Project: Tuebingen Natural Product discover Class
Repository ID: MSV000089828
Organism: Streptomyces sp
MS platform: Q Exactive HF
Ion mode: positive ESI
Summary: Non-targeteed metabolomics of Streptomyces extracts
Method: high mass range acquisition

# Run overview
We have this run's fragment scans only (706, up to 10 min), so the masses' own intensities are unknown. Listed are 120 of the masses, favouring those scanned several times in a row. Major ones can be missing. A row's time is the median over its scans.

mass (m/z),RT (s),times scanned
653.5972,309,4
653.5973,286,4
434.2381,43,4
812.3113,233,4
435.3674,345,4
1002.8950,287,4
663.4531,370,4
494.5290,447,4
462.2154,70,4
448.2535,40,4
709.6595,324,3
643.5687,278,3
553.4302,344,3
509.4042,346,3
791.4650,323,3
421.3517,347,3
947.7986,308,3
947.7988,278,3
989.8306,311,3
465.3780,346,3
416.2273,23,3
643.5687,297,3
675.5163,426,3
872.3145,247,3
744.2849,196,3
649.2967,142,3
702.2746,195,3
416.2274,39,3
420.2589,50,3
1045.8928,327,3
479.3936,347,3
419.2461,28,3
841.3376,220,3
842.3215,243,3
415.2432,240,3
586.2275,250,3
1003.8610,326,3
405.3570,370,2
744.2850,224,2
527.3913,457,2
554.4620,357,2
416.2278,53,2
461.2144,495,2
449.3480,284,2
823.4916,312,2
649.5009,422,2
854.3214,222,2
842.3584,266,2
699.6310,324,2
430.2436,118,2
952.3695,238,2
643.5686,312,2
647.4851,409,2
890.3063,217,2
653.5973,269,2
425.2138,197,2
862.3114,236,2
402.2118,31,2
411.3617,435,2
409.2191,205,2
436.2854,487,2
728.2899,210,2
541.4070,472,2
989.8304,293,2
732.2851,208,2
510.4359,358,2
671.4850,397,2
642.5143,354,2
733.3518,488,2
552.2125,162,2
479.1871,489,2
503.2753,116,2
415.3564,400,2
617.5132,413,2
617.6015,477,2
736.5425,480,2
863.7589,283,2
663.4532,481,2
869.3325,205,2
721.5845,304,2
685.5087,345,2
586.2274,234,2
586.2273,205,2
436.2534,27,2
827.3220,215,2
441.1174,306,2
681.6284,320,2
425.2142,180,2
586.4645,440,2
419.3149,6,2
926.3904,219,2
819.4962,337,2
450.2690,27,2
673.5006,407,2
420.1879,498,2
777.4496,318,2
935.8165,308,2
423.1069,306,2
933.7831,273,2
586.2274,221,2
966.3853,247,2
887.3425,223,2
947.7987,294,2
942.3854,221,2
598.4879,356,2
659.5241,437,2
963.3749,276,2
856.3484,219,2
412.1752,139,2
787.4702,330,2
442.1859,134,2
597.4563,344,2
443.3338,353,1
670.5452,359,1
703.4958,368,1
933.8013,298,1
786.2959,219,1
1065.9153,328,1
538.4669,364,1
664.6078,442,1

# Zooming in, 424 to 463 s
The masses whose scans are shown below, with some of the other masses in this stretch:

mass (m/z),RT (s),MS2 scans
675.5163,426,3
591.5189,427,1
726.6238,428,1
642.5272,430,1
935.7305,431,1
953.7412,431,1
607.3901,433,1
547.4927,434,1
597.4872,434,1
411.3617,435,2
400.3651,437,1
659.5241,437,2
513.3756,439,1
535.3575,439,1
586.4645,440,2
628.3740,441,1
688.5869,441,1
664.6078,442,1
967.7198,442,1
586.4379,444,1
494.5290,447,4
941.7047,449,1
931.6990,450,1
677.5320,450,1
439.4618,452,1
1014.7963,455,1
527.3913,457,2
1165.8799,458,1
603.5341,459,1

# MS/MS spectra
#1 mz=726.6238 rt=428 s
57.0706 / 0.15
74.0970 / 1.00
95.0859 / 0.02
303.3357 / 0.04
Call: Formula candidates: C43H84NO7+, score 0.76. If right, neutral C43H83NO7, [M+H]+. Under C43H84NO7+: fragment formulas: 74.0970 C4H12N+, 57.0706 C4H9+.

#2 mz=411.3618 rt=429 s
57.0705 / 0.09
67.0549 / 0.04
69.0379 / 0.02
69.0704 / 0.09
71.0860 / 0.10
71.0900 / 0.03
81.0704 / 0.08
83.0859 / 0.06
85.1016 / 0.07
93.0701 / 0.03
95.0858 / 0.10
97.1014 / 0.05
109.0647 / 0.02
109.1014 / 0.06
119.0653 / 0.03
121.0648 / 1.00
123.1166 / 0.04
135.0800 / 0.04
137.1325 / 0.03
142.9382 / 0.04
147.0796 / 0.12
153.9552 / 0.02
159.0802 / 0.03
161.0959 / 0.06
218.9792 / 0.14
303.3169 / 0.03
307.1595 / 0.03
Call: Ion formula C29H47O+; adduct and structure open. Confidence 1.00.
Fragment ions:
- 57.0705: C4H9+
- 67.0549: C5H7+
- 69.0704: C5H9+
- 71.0860: C5H11+
- 81.0704: C6H9+
- 83.0859: C6H11+
- 85.1016: C6H13+
- 95.0858: C7H11+
- 97.1014: C7H13+
- 109.1014: C8H13+
- 121.0648: C8H9O+
- 123.1166: C9H15+
- 161.0959: C11H13O+
Candidates for C29H46O [M+H]+, with the chance of each:
- stigmast-1,4-dien-3-one, CCC(CCC(C)C1CCC2C3CCC4=CC(=O)C=CC4(C)C3CCC12C)C(C)C (0.40)
- 5DFB5B8A-B23B-476A-A16D-E3081D5A7195, CCC(CCC(C)C1CCC2C3CCC4=CC=CC(=O)C4(C)C3CCC12C)C(C)C (0.04)
- other (0.56)

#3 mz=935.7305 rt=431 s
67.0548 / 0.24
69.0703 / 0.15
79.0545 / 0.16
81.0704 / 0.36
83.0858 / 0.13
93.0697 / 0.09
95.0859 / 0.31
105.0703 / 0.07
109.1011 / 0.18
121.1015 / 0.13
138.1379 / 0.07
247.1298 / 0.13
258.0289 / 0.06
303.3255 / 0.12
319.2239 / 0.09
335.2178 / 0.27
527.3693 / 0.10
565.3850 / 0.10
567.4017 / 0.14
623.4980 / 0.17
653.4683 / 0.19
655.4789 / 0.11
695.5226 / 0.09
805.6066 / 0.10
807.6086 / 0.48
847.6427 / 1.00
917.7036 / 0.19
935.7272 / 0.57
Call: Small ions: 121.1015 C9H13+, 109.1011 C8H13+, 105.0703 C8H9+, 95.0859 C7H11+, 93.0697 C7H9+, 83.0858 C6H11+, 81.0704 C6H9+, 79.0545 C6H7+, 69.0703 C5H9+, 67.0548 C5H7+.

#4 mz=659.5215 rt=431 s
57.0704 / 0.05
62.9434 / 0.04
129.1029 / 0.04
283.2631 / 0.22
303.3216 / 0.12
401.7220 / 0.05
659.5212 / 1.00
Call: Small ions: 129.1029 C6H13N2O+, 57.0704 C4H9+.

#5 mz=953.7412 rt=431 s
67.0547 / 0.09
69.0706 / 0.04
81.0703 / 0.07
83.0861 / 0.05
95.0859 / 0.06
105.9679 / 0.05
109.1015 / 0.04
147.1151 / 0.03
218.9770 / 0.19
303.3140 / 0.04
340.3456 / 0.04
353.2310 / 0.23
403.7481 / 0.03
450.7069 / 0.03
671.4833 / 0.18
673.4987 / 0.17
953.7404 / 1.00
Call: Small ions: 109.1015 C8H13+, 95.0859 C7H11+, 83.0861 C6H11+, 81.0703 C6H9+, 67.0547 C5H7+.

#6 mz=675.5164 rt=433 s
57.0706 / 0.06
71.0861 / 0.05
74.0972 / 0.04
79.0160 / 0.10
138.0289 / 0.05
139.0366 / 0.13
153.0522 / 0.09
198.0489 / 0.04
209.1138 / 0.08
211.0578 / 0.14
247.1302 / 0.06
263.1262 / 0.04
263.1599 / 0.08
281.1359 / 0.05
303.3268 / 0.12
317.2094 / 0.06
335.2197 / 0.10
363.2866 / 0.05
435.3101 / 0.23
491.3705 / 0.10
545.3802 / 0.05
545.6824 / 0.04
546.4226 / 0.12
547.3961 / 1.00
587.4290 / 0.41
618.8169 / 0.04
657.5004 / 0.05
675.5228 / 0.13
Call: Formula candidates: C39H72NaO7+, score 0.22.

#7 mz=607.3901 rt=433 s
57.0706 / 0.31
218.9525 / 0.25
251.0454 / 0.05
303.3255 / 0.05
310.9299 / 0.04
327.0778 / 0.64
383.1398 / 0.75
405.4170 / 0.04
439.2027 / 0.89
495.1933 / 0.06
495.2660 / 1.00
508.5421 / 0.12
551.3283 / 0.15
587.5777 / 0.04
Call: Ion C38H56O4P+, likely [M+H]+ of C38H55O4P; structure open. Confidence 0.96. Likely class: Organic phosphoric acids and derivatives.
Fragment ions:
- 57.0706: C4H9+
- 327.0778: C18H16O4P+
- 439.2027: C26H32O4P+
- 495.2660: C30H40O4P+
- 551.3283: C34H48O4P+ loss of C4H8
Candidates for C38H55O4P [M+H]+, with the chance of each:
- CC(C)(C)c1ccc(OP(=O)(Oc2ccc(C(C)(C)C)cc2C(C)(C)C)Oc2ccc(C(C)(C)C)cc2C(C)(C)C)cc1 (in silico) (0.15)
- (2-tert-butylphenyl) bis(2,4-ditert-butylphenyl) phosphate, CC(C)(C)c1ccc(OP(=O)(Oc2ccccc2C(C)(C)C)Oc2ccc(C(C)(C)C)cc2C(C)(C)C)c(C(C)(C)C)c1 (0.14)
- other (0.71)

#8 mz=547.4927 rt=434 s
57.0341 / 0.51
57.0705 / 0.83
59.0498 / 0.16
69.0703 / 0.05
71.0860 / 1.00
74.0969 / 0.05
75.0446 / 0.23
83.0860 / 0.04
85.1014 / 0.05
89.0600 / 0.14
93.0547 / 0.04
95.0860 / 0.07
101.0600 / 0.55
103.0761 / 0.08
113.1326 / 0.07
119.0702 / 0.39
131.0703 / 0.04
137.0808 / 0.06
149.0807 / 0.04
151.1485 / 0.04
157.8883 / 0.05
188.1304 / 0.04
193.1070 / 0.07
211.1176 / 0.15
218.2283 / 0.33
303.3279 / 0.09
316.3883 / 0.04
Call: Ion C32H67O6+, likely [M+H]+ of C32H66O6; structure open. Confidence 0.94.
Fragment ions:
- 57.0341: C3H5O+
- 57.0705: C4H9+
- 59.0498: C3H7O+
- 69.0703: C5H9+
- 71.0860: C5H11+
- 75.0446: C3H7O2+
- 85.1014: C6H13+
- 93.0547: C3H9O3+
- 95.0860: C7H11+
- 101.0600: C5H9O2+
- 103.0761: C5H11O2+
- 113.1326: C8H17+
- 119.0702: C5H11O3+
- 131.0703: C6H11O3+
- 137.0808: C5H13O4+
- 149.0807: C6H13O4+
- 193.1070: C8H17O5+
- 211.1176: C8H19O6+
Candidates for C32H66O6 [M+H]+, with the chance of each:
- CCCCCCCCCCCCOCC(O)COCCOCC(O)COCCCCCCCCCCCC (0.18)
- other (0.82)

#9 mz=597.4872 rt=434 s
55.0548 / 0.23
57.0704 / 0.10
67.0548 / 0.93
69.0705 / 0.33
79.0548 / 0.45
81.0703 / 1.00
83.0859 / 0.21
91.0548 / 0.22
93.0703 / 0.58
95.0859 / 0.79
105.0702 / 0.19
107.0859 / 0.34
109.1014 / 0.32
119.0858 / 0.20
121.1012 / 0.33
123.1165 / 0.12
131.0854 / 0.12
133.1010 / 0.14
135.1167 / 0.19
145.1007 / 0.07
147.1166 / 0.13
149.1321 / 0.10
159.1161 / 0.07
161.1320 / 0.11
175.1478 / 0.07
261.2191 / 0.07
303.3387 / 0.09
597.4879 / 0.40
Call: Tentative composition C39H65O4+.
Fragment ions:
- 55.0548: C4H7+
- 57.0704: C4H9+
- 67.0548: C5H7+
- 69.0705: C5H9+
- 79.0548: C6H7+
- 81.0703: C6H9+
- 83.0859: C6H11+
- 91.0548: C7H7+
- 93.0703: C7H9+
- 95.0859: C7H11+
- 105.0702: C8H9+
- 107.0859: C8H11+
- 109.1014: C8H13+
- 119.0858: C9H11+
- 121.1012: C9H13+
- 123.1165: C9H15+
- 131.0854: C10H11+
- 133.1010: C10H13+
- 135.1167: C10H15+
- 145.1007: C11H13+
- 147.1166: C11H15+
- 149.1321: C11H17+
- 159.1161: C12H15+
- 161.1320: C12H17+
- 175.1478: C13H19+
- 597.4879: C39H65O4+ (precursor)

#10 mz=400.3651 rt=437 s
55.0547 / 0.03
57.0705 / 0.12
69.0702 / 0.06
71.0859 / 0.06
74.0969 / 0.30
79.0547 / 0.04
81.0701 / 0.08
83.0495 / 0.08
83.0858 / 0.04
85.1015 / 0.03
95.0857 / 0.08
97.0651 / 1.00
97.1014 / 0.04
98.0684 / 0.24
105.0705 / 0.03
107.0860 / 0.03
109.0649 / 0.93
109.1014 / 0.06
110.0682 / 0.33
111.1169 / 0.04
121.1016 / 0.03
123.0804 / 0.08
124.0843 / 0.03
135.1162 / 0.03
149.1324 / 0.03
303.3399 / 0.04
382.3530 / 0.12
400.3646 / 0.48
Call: Tentative composition C28H47O+. What was isolated is the M+1 isotope of that ion. Confidence 0.68.

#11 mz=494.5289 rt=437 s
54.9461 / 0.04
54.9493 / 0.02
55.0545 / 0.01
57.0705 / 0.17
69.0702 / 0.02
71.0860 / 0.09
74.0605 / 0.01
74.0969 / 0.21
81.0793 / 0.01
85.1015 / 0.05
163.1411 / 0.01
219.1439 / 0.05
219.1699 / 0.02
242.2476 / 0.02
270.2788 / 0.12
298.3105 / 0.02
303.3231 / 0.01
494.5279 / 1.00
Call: Ion C33H68NO+, likely [M+H]+ of C33H67NO; structure open. Confidence 0.92.
Fragment ions:
- 55.0545: C4H7+
- 57.0705: C4H9+
- 69.0702: C5H9+
- 71.0860: C5H11+
- 74.0605: C3H8NO+
- 74.0969: C4H12N+
- 85.1015: C6H13+
- 242.2476: C15H32NO+
- 270.2788: C17H36NO+
- 298.3105: C19H40NO+
- 494.5279: C33H68NO+ (precursor)

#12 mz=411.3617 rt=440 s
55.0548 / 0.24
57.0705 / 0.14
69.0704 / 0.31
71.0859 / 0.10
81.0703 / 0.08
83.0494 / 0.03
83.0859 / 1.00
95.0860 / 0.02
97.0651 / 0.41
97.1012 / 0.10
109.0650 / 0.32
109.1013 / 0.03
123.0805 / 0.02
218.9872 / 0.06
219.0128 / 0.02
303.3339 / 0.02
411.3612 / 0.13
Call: [M+H]+ of C29H46O; best candidate, uncertain: Stigmasta-4,22-dien-3-one, CCC(C=CC(C)C1CCC2C3CCC4=CC(=O)CCC4(C)C3CCC12C)C(C)C. Confidence 0.59. Likely class: Steroids and steroid derivatives.
Fragment ions:
- 55.0548: C4H7+
- 57.0705: C4H9+
- 69.0704: C5H9+
- 71.0859: C5H11+
- 81.0703: C6H9+
- 83.0859: C6H11+
- 97.0651: C6H9O+
- 97.1012: C7H13+
- 109.0650: C7H9O+
- 411.3612: C29H47O+ (precursor)
Candidates for C29H46O [M+H]+, with the chance of each:
- Stigmasta-4,22-dien-3-one, CCC(C=CC(C)C1CCC2C3CCC4=CC(=O)CCC4(C)C3CCC12C)C(C)C (0.59)
- other (0.41)

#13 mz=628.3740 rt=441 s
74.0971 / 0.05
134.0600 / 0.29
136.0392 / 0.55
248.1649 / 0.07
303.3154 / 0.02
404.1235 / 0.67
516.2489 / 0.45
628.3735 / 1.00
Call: Neutral formula C38H49N3O5 ([M+H]+); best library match Bemotrizinol, SMILES CCCCC(CC)COc1ccc(-c2nc(-c3ccc(OC)cc3)nc(-c3ccc(OCC(CC)CCCC)cc3O)n2)c(O)c1.
Fragment ions:
- 134.0600: C8H8NO+
- 136.0392: C7H6NO2+
- 248.1649: C15H22NO2+
- 404.1235: C22H18N3O5+
- 516.2489: C30H34N3O5+
- 628.3735: C38H50N3O5+ (precursor)

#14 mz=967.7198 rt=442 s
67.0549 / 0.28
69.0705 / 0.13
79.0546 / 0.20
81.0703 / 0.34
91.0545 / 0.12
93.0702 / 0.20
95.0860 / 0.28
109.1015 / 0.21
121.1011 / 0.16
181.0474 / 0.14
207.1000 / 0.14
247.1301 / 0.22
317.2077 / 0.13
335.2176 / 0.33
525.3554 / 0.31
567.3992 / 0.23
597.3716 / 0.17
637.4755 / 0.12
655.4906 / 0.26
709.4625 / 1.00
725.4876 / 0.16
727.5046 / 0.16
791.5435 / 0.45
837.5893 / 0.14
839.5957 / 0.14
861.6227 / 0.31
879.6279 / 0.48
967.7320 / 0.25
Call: Small ions: 121.1011 C9H13+, 109.1015 C8H13+, 95.0860 C7H11+, 93.0702 C7H9+, 91.0545 C7H7+, 81.0703 C6H9+, 79.0546 C6H7+.

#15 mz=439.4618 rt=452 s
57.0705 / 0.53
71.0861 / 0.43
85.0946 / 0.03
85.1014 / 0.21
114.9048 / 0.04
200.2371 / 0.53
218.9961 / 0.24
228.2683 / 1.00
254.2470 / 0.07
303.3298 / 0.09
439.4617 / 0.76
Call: Ion C28H59N2O+, likely [M+H]+ of C28H58N2O; structure open. Confidence 0.98.
Fragment ions:
- 57.0705: C4H9+
- 71.0861: C5H11+
- 85.1014: C6H13+
- 200.2371: C13H30N+
- 228.2683: C15H34N+
- 439.4617: C28H59N2O+ (precursor)
Candidates for C28H58N2O [M+H]+, with the chance of each:
- CCCCCCCCCCCCCCCNC(=O)NCCCCCCCCCCCC (in silico) (0.11)
- other (0.89)

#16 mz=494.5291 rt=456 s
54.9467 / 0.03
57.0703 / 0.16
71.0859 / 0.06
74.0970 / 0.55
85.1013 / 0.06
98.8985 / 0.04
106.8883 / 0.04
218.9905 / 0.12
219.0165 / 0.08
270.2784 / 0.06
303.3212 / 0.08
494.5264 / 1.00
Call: Formula candidates: C33H68NO+, score 0.79. If right, neutral C33H67NO, [M+H]+. Under C33H68NO+: fragment formulas: 85.1013 C6H13+, 74.0970 C4H12N+, 71.0859 C5H11+, 57.0703 C4H9+.

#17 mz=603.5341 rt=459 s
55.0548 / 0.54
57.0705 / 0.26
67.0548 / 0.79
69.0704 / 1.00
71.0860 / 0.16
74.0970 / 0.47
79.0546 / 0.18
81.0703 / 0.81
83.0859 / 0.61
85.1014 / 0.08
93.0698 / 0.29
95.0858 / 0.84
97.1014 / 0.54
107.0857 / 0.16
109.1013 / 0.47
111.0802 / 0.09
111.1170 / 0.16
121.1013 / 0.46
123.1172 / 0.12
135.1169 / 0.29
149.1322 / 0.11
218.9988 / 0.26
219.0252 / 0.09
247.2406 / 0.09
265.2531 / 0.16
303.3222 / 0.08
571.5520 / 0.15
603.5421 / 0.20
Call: Ion C39H71O4+, likely [M+H-H2O]+ of C39H72O5; structure open. Confidence 0.94.
Fragment ions:
- 55.0548: C4H7+
- 57.0705: C4H9+
- 67.0548: C5H7+
- 69.0704: C5H9+
- 71.0860: C5H11+
- 79.0546: C6H7+
- 81.0703: C6H9+
- 83.0859: C6H11+
- 85.1014: C6H13+
- 93.0698: C7H9+
- 95.0858: C7H11+
- 97.1014: C7H13+
- 107.0857: C8H11+
- 109.1013: C8H13+
- 111.0802: C7H11O+
- 111.1170: C8H15+
- 121.1013: C9H13+
- 123.1172: C9H15+
- 135.1169: C10H15+
- 149.1322: C11H17+
- 265.2531: C18H33O+
- 603.5421: C39H71O4+ (precursor)

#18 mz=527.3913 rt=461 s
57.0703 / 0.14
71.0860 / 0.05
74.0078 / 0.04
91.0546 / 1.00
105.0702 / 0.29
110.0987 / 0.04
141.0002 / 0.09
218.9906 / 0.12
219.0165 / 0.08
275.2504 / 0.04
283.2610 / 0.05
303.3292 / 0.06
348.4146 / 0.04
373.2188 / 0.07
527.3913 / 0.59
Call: Small ions: 105.0702 C8H9+, 91.0546 C7H7+, 57.0703 C4H9+. Commonly read as 91.0546 (benzyl or tropylium), though other structures fit.

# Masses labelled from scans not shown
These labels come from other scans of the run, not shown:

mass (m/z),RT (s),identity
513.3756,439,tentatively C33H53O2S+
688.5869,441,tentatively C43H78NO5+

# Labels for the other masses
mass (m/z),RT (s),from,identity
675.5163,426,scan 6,no label
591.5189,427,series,"likely a PEG-type polymer or detergent, one of a series 44.026 Da apart in neutral mass"
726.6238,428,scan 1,no label
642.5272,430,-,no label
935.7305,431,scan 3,no label
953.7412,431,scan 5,no label
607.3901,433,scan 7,probably C38H55O4P [M+H]+
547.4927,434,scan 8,"probably C32H66O6 [M+H]+, in a PEG-type series, so probably a contaminant"
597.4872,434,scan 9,tentatively C39H65O4+
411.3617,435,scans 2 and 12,"tentatively Stigmasta-4,22-dien-3-one, C29H46O [M+H]+"
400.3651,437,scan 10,perhaps an isotope peak of C28H47O+
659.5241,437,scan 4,no label
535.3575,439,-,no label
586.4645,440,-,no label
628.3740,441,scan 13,"putatively Bemotrizinol, C38H49N3O5 [M+H]+, usually a lab contaminant"
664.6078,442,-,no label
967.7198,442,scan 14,no label
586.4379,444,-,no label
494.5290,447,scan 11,probably C33H67NO [M+H]+
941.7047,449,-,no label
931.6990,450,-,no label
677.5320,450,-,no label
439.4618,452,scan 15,probably C28H58N2O [M+H]+
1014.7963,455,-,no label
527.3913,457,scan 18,no label
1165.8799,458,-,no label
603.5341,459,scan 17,probably C39H72O5 [M+H-H2O]+